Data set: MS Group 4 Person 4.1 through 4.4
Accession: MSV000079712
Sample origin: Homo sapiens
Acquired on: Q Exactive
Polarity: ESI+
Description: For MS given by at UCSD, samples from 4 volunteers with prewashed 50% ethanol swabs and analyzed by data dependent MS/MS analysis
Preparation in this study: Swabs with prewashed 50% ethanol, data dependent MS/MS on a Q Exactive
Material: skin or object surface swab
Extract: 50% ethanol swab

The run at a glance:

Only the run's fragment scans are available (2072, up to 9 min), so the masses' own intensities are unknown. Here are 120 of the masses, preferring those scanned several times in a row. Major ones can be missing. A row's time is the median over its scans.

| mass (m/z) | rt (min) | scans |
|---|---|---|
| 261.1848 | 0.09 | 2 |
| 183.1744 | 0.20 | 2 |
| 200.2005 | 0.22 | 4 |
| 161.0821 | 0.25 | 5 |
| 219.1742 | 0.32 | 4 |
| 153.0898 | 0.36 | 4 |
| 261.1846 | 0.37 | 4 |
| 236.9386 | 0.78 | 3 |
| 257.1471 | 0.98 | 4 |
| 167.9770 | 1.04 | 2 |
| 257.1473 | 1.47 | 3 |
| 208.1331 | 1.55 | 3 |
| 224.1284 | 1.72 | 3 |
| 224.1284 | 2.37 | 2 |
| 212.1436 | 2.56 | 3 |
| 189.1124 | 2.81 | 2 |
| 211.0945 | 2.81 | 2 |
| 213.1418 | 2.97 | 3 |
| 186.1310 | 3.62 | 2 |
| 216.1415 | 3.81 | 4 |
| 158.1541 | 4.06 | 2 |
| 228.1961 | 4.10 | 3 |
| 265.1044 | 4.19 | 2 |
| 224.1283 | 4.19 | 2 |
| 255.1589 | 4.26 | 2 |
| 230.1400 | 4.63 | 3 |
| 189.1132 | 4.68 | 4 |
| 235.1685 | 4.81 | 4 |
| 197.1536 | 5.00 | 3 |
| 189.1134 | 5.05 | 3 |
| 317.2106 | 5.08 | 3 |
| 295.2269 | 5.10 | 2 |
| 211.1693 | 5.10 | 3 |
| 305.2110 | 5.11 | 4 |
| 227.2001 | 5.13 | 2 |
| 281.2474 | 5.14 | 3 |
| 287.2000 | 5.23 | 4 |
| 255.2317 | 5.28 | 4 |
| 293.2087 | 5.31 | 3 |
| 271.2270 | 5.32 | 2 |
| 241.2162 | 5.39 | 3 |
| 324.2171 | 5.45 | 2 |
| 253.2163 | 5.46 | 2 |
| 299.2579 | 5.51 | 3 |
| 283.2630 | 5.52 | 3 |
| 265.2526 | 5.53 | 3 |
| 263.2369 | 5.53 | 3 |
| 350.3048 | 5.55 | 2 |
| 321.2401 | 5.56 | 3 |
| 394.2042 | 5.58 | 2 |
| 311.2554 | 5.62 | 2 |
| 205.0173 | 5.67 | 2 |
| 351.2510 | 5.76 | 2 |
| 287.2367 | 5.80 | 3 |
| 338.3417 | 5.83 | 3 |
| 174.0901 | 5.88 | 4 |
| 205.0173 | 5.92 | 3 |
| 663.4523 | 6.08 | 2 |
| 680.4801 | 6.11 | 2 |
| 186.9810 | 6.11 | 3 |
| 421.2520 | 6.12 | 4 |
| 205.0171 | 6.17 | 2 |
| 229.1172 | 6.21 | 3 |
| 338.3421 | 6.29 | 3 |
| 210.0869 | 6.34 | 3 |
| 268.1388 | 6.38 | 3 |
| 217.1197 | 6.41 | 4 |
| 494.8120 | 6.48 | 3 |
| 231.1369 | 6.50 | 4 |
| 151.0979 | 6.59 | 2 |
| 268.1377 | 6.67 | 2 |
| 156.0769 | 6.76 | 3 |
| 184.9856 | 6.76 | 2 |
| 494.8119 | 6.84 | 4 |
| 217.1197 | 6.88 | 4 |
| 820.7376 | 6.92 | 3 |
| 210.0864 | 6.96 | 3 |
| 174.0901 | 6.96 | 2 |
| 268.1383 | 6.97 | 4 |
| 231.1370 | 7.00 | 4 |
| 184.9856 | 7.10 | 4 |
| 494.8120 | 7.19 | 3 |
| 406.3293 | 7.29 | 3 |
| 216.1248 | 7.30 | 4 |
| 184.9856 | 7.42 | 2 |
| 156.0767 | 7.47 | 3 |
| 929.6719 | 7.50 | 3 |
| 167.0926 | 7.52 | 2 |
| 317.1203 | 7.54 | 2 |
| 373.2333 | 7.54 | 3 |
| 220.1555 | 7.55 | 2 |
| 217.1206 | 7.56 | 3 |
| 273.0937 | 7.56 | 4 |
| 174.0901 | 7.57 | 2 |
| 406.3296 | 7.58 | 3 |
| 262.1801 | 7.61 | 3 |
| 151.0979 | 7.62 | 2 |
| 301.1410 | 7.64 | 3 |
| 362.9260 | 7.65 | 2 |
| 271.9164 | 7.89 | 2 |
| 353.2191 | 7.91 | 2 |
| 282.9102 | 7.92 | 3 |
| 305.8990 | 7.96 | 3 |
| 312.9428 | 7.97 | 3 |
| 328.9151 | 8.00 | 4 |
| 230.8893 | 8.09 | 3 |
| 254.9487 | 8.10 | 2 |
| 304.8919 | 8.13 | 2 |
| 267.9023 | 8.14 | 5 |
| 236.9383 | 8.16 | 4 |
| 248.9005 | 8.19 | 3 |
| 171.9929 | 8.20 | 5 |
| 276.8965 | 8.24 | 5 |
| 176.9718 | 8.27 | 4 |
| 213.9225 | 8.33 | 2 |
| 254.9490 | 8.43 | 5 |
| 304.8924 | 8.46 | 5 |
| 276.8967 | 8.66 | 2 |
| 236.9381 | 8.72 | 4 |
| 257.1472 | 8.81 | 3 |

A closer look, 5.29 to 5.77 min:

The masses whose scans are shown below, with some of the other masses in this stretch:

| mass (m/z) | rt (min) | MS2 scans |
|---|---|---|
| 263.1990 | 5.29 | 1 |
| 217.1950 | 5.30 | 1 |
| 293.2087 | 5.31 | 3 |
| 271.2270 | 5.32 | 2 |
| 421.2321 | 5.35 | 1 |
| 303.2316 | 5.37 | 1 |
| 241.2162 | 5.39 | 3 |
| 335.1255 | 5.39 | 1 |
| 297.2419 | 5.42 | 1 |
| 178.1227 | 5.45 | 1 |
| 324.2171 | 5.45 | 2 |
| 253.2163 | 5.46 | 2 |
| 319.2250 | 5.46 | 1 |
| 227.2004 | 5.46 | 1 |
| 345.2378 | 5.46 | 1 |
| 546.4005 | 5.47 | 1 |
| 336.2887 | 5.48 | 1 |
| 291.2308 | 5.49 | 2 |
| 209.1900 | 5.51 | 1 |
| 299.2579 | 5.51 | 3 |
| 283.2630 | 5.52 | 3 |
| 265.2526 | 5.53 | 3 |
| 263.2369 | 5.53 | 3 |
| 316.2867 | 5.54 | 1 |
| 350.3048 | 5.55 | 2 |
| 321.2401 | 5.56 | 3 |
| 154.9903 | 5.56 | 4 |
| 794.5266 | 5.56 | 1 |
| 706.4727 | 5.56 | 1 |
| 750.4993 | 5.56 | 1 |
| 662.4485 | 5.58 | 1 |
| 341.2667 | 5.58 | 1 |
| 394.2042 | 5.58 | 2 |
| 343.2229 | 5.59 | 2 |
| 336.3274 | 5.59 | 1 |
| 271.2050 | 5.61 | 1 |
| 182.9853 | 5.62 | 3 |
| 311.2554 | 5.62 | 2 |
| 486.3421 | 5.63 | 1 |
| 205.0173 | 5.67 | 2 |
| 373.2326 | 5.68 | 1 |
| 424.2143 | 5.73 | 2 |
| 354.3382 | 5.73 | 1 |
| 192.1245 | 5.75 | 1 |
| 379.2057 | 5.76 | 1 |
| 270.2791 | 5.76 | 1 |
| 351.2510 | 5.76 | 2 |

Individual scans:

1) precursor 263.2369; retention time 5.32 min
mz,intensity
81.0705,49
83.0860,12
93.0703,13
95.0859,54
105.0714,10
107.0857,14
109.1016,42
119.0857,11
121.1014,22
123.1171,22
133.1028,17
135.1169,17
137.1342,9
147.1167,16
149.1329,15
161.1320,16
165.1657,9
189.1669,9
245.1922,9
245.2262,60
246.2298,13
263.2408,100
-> Mass differences fit H2O to 245.2262. Ranked ion formulas (unconfirmed): C18H31O+ 0.97. Under C18H31O+: assigned product ions: 245.2262 C18H29+, 149.1329 C11H17+, 147.1167 C11H15+, 135.1169 C10H15+, 123.1171 C9H15+, 121.1014 C9H13+, 119.0857 C9H11+, 109.1016 C8H13+, 107.0857 C8H11+, 95.0859 C7H11+, 93.0703 C7H9+, 83.0860 C6H11+, 81.0705 C6H9+. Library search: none.

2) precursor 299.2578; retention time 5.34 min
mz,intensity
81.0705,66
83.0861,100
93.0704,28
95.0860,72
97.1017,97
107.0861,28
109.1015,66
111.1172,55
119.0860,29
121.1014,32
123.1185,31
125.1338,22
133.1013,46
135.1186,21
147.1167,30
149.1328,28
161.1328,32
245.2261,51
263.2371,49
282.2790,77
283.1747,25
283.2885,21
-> C18H35O3+; most likely C18H34O3 as [M+H]+. No structure assigned.
Structure candidates for C18H34O3 [M+H]+, most likely first:
- FA 18:1+1O, CCCCCCCCC1OC1CCCCCCCC(=O)O (0.30)
- 10-Oxooctadecanoic acid, CCCCCCCCC(=O)CCCCCCCCC(=O)O (0.05)
- 12-Oxooctadecanoic acid, CCCCCCC(=O)CCCCCCCCCCC(=O)O (0.04)
- not listed (0.61)
Assigned peaks:
- 263.2371 C18H31O+ loss of 2 H2O
- 245.2261 C18H29+ loss of 3 H2O
- 161.1328 C12H17+
- 149.1328 C11H17+
- 147.1167 C11H15+
- 133.1013 C10H13+
- 125.1338 C9H17+
- 121.1014 C9H13+
- 119.0860 C9H11+
- 111.1172 C8H15+
- 109.1015 C8H13+
- 107.0861 C8H11+
- 97.1017 C7H13+
- 95.0860 C7H11+
- 93.0704 C7H9+
- 83.0861 C6H11+
- 81.0705 C6H9+

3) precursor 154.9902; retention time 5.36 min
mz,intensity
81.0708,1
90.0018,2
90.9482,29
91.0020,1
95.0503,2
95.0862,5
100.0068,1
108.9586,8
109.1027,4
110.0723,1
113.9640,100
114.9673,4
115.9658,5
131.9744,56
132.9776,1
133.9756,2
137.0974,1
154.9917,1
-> Likely inorganic or metal-containing ion.

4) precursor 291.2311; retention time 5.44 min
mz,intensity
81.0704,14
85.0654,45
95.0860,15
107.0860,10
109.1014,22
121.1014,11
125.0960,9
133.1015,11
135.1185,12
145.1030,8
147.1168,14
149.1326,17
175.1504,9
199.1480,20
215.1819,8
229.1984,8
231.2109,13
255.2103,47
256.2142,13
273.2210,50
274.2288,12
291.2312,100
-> C19H31O2+; most likely C19H30O2 as [M+H]+. No structure assigned.
Assigned peaks:
- 291.2312 precursor
- 274.2288 C19H30O+•
- 273.2210 C19H29O+ loss of H2O
- 231.2109 C17H27+ loss of C2H4O2
- 149.1326 C11H17+
- 147.1168 C11H15+
- 133.1015 C10H13+
- 125.0960 C8H13O+
- 121.1014 C9H13+
- 109.1014 C8H13+
- 107.0860 C8H11+
- 95.0860 C7H11+
- 85.0654 C5H9O+
- 81.0704 C6H9+

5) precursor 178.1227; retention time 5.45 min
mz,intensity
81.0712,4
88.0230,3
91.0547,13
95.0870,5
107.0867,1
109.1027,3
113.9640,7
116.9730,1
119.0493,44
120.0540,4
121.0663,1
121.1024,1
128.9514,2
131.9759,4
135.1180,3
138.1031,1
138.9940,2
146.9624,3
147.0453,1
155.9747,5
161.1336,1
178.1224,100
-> The ion is C11H16NO+. This scan alone may not settle the call.
Assigned peaks:
- 178.1224 precursor
- 135.1180 C10H15+ loss of HNCO
- 119.0493 C8H7O+ loss of C3H9N
- 91.0547 C7H7+ loss of C4H9NO

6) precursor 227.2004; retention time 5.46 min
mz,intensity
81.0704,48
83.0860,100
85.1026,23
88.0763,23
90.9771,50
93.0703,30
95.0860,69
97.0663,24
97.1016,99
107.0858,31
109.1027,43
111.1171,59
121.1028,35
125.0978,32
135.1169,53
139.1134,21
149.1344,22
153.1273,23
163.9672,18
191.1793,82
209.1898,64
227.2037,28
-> C14H27O2+; most likely C14H26O2 as [M+H]+. No structure assigned.
Structure candidates, most likely first:
- delta-Tetradecalactone, CCCCCCCCCC1CCCC(=O)O1 as [M+H]+ (0.25)
- gamma-Tetradecalactone, CCCCCCCCCCC1CCC(=O)O1 as [M+H]+ (0.07)
- hydroxytetradecanoate, CCCCCCCCCCCC(O)CC(=O)O as [M+H-H2O]+ (0.06)
- not listed (0.62)
Assigned peaks:
- 227.2037 precursor
- 209.1898 C14H25O+ loss of H2O
- 191.1793 C14H23+ loss of 2 H2O
- 153.1273 C10H17O+ loss of C4H10O
- 111.1171 C8H15+
- 107.0858 C8H11+
- 97.1016 C7H13+
- 95.0860 C7H11+
- 93.0703 C7H9+
- 83.0860 C6H11+
- 81.0704 C6H9+

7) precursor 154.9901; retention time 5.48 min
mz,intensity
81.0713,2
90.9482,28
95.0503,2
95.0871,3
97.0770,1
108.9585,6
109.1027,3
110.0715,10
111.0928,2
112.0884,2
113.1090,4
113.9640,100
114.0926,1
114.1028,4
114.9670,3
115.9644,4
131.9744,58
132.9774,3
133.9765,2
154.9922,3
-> Likely inorganic or metal-containing ion.

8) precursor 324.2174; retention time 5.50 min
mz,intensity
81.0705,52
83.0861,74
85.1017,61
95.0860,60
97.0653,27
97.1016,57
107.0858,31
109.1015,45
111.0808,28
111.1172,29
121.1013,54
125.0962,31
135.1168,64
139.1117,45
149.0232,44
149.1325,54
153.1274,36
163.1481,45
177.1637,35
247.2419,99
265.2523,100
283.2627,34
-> C18H30NO4+; most likely C18H26O4 as [M+NH4]+. No structure assigned. This scan alone may not settle the call.
Assigned peaks:
- 177.1637 C13H21+
- 163.1481 C12H19+
- 153.1274 C10H17O+
- 149.1325 C11H17+
- 149.0232 C8H5O3+
- 139.1117 C9H15O+
- 135.1168 C10H15+
- 125.0962 C8H13O+
- 121.1013 C9H13+
- 111.1172 C8H15+
- 111.0808 C7H11O+
- 109.1015 C8H13+
- 107.0858 C8H11+
- 97.1016 C7H13+
- 97.0653 C6H9O+
- 95.0860 C7H11+
- 85.1017 C6H13+
- 83.0861 C6H11+
- 81.0705 C6H9+

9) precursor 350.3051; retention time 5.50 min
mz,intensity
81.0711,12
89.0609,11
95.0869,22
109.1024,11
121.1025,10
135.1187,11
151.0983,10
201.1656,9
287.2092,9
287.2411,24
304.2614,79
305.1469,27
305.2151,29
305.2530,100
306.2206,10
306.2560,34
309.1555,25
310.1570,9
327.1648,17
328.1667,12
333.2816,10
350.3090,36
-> C22H40NO2+; most likely C22H36O2 as [M+NH4]+. No structure assigned.

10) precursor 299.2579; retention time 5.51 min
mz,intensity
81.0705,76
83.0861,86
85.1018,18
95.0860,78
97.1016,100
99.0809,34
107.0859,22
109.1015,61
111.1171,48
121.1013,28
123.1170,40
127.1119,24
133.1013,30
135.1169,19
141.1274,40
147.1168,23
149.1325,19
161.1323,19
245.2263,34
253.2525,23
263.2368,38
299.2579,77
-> The ion is C18H35O3+.
Assigned peaks:
- 299.2579 precursor
- 263.2368 C18H31O+ loss of 2 H2O
- 253.2525 C17H33O+ loss of CH2O2
- 245.2263 C18H29+ loss of 3 H2O
- 161.1323 C12H17+
- 149.1325 C11H17+
- 147.1168 C11H15+
- 141.1274 C9H17O+
- 135.1169 C10H15+
- 133.1013 C10H13+
- 127.1119 C8H15O+
- 123.1170 C9H15+
- 121.1013 C9H13+
- 111.1171 C8H15+
- 109.1015 C8H13+
- 107.0859 C8H11+
- 99.0809 C6H11O+
- 97.1016 C7H13+
- 95.0860 C7H11+
- 85.1018 C6H13+
- 83.0861 C6H11+
- 81.0705 C6H9+

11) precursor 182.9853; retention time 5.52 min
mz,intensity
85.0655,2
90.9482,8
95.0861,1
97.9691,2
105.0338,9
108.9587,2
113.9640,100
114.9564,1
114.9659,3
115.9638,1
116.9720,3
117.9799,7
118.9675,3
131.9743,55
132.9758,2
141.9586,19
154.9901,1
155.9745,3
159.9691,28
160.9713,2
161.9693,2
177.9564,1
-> Likely inorganic or metal-containing ion.

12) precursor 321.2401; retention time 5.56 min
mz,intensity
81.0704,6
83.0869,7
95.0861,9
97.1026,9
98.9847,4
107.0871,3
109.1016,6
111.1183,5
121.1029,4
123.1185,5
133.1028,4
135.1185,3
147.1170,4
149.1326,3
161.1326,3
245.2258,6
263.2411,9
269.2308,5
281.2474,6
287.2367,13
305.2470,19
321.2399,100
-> This mass peaks at the same time as that of scan 2, and the two masses fit one molecule, C18H34O3, as [M+H]+ there and [M+Na]+ here. So this ion is probably C18H34NaO3+.

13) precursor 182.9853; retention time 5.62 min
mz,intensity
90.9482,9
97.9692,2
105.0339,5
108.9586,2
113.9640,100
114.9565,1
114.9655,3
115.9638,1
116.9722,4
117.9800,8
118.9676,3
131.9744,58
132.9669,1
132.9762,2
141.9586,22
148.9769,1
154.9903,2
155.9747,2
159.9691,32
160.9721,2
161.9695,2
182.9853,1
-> Likely inorganic or metal-containing ion.

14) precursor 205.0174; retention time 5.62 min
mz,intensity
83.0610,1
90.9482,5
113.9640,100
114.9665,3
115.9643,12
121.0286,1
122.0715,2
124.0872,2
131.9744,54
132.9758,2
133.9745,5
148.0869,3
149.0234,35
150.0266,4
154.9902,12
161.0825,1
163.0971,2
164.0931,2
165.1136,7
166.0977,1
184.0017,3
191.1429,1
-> Probably not a sample metabolite as such: iron adduct ion, FeC7H9N4+.

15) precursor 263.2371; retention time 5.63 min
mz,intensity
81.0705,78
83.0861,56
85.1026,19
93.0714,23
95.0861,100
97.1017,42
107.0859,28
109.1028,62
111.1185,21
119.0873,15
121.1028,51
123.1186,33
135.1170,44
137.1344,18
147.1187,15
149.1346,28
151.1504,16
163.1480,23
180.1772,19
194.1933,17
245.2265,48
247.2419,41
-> This mass peaks at the same time as that of scan 2, and the two masses fit one molecule, C18H34O3, as [M+H]+ there and [M+H-2H2O]+ here. Going by this scan only: Mass differences fit H2O to 245.2265. Low-mass fragments fit 163.1480 C12H19+, 135.1170 C10H15+, 107.0859 C8H11+, 97.1017 C7H13+, 95.0861 C7H11+, 83.0861 C6H11+, 81.0705 C6H9+. No confident formula. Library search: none.

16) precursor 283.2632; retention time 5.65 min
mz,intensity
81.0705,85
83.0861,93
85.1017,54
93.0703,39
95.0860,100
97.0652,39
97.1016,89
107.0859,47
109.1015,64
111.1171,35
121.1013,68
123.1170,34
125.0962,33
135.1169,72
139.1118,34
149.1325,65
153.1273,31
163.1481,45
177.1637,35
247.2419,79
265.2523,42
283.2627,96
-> [M+H]+ of C18H34O2. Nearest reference: FA 18:1; the fit is partial. Compound class: fatty acid.
Assigned peaks:
- 283.2627 precursor
- 265.2523 C18H33O+ loss of H2O
- 247.2419 C18H31+ loss of 2 H2O
- 153.1273 C10H17O+
- 149.1325 C11H17+
- 139.1118 C9H15O+
- 135.1169 C10H15+
- 125.0962 C8H13O+
- 123.1170 C9H15+
- 121.1013 C9H13+
- 111.1171 C8H15+
- 109.1015 C8H13+
- 107.0859 C8H11+
- 97.1016 C7H13+
- 97.0652 C6H9O+
- 95.0860 C7H11+

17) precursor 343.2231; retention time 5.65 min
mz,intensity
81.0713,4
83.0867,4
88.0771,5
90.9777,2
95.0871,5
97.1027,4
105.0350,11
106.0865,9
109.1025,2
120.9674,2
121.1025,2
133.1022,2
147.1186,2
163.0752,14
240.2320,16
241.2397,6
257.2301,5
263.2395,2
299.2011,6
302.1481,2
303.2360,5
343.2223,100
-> This mass peaks at the same time as that of scan 2, and together they fit one molecule, C18H34O3, as [M+H]+ there and [M+2Na-H]+ here. Going by this scan only: Low-mass fragments fit 133.1022 C10H13+, 106.0865 C4H12NO2+. No confident formula. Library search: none.

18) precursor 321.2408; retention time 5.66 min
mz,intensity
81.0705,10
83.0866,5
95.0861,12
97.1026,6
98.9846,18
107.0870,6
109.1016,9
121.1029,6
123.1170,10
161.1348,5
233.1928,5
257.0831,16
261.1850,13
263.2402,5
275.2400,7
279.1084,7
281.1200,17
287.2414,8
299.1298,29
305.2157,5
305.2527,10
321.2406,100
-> This mass peaks at the same time as that of scan 2, and the two masses fit one molecule, C18H34O3, as [M+H]+ there and [M+Na]+ here. So this ion is probably C18H34NaO3+.

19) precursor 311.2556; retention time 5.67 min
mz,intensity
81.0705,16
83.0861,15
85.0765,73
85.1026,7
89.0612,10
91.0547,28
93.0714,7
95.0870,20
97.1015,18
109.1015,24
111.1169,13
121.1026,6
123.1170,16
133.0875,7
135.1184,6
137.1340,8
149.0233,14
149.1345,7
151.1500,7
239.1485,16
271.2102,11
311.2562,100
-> Low-mass fragments fit 111.1169 C8H15+, 109.1015 C8H13+, 97.1015 C7H13+, 91.0547 C7H7+, 85.0765 C4H9N2+, 83.0861 C6H11+, 81.0705 C6H9+. Possible markers: 91.0547 (benzyl or tropylium). No confident formula. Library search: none.

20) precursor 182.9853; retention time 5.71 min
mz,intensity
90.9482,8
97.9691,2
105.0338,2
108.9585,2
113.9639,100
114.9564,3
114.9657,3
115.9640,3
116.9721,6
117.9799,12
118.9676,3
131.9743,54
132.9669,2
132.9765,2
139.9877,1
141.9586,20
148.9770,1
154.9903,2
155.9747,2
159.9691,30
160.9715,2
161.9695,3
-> Likely inorganic or metal-containing ion.

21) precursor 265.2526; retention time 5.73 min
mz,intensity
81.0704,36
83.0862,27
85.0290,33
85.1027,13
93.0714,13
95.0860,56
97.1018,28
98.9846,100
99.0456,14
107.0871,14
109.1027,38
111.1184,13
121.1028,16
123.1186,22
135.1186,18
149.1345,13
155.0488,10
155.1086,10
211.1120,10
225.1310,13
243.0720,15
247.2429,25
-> Comes out with scan 16, and the two masses fit one molecule, C18H34O2, as [M+H]+ there and [M+H-H2O]+ here. From this scan alone: Mass differences fit H2O to 247.2429. Low-mass fragments fit 97.1018 C7H13+, 95.0860 C7H11+, 83.0862 C6H11+, 81.0704 C6H9+. No confident formula. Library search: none.

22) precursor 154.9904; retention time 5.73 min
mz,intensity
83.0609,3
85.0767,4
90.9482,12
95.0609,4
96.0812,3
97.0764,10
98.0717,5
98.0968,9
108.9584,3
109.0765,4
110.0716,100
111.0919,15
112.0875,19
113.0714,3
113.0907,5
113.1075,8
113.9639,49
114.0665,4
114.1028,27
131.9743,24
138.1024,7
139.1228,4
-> Probably not a sample metabolite as such: iron adduct ion, FeC4H7N2O+. This scan alone may not settle the call.

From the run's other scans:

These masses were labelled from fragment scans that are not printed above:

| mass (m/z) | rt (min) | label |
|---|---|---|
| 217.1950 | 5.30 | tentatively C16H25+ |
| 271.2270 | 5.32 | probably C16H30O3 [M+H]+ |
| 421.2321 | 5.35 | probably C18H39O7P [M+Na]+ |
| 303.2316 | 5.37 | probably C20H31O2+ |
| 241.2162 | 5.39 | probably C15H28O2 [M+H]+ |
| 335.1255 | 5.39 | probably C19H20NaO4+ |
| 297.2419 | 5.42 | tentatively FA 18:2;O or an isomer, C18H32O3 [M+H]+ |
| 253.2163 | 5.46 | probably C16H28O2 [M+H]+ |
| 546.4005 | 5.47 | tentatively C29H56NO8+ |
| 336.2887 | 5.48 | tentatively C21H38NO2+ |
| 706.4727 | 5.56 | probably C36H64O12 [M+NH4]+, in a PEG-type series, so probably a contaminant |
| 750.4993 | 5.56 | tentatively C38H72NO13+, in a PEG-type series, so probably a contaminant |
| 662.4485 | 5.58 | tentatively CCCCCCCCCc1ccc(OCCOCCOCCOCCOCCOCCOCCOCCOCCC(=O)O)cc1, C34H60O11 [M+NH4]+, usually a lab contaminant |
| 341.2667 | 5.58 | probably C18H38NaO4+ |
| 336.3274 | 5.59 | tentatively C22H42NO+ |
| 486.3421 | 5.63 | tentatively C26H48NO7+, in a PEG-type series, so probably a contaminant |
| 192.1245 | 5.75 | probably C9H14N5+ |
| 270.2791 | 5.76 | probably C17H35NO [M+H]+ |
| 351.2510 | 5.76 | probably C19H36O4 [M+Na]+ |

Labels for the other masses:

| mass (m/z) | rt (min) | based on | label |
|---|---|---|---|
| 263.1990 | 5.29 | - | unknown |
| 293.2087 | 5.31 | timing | probably [M+Na]+ of the molecule that gives 271.2270 (C16H30O3) |
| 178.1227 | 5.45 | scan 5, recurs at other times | probably C11H16NO+ (perhaps background, or a peak's tail) |
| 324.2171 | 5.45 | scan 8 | probably C18H26O4 [M+NH4]+ |
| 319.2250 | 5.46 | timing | probably [M+Na]+ of the molecule that gives 297.2419 (tentatively FA 18:2;O or an isomer) |
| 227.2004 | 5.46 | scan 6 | probably C14H26O2 [M+H]+ |
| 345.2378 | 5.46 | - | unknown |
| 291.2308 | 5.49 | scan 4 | probably C19H30O2 [M+H]+ |
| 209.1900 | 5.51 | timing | probably [M+H-H2O]+ of the molecule that gives 227.2004 (C14H26O2) |
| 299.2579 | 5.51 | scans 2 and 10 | probably C18H34O3 [M+H]+ |
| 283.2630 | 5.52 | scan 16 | tentatively FA 18:1 or an isomer, C18H34O2 [M+H]+ |
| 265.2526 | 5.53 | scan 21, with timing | probably [M+H-H2O]+ of the molecule that gives 283.2630 (tentatively FA 18:1 or an isomer) |
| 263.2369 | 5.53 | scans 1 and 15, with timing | probably [M+H-2H2O]+ of the molecule that gives 299.2579 (C18H34O3) |
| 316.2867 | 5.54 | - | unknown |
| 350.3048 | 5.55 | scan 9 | probably C22H36O2 [M+NH4]+ |
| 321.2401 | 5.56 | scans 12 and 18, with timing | probably [M+Na]+ of the molecule that gives 299.2579 (C18H34O3) |
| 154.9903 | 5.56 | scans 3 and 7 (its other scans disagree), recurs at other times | probably an inorganic or metal-containing ion (perhaps background, or a peak's tail) |
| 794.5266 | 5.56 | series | probably a PEG-type polymer or detergent, one of a series with steps of C2H4O |
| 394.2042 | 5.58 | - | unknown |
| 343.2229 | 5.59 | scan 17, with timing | probably [M+2Na-H]+ of the molecule that gives 299.2579 (C18H34O3) |
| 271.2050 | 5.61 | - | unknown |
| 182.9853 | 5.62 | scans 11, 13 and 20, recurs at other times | probably an inorganic or metal-containing ion (perhaps background, or a peak's tail) |
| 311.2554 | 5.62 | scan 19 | unknown |
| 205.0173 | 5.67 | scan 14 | probably an iron adduct ion |
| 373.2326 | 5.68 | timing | probably [M+2Na-H]+ of the molecule that gives 351.2510 (C19H36O4) |
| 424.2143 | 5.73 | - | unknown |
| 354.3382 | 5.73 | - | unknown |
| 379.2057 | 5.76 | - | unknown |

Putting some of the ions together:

- At 5.32 min, 2 masses probably come from one molecule, C16H30O3: 271.2270 [M+H]+ and 293.2087 [M+Na]+.
- At 5.42 min, 2 masses probably come from one molecule, tentatively FA 18:2;O or an isomer (C18H32O3): 297.2419 [M+H]+ and 319.2250 [M+Na]+.
- At 5.46 min, 2 masses probably come from one molecule, C14H26O2: 227.2004 [M+H]+ and 209.1900 [M+H-H2O]+.
- At 5.51 min, 4 masses probably come from one molecule, C18H34O3: 299.2579 [M+H]+, 321.2401 [M+Na]+, 263.2369 [M+H-2H2O]+ and 343.2229 [M+2Na-H]+.
- At 5.52 min, 2 masses probably come from one molecule, tentatively FA 18:1 or an isomer (C18H34O2): 283.2630 [M+H]+ and 265.2526 [M+H-H2O]+.
- At 5.76 min, 2 masses probably come from one molecule, C19H36O4: 351.2510 [M+Na]+ and 373.2326 [M+2Na-H]+.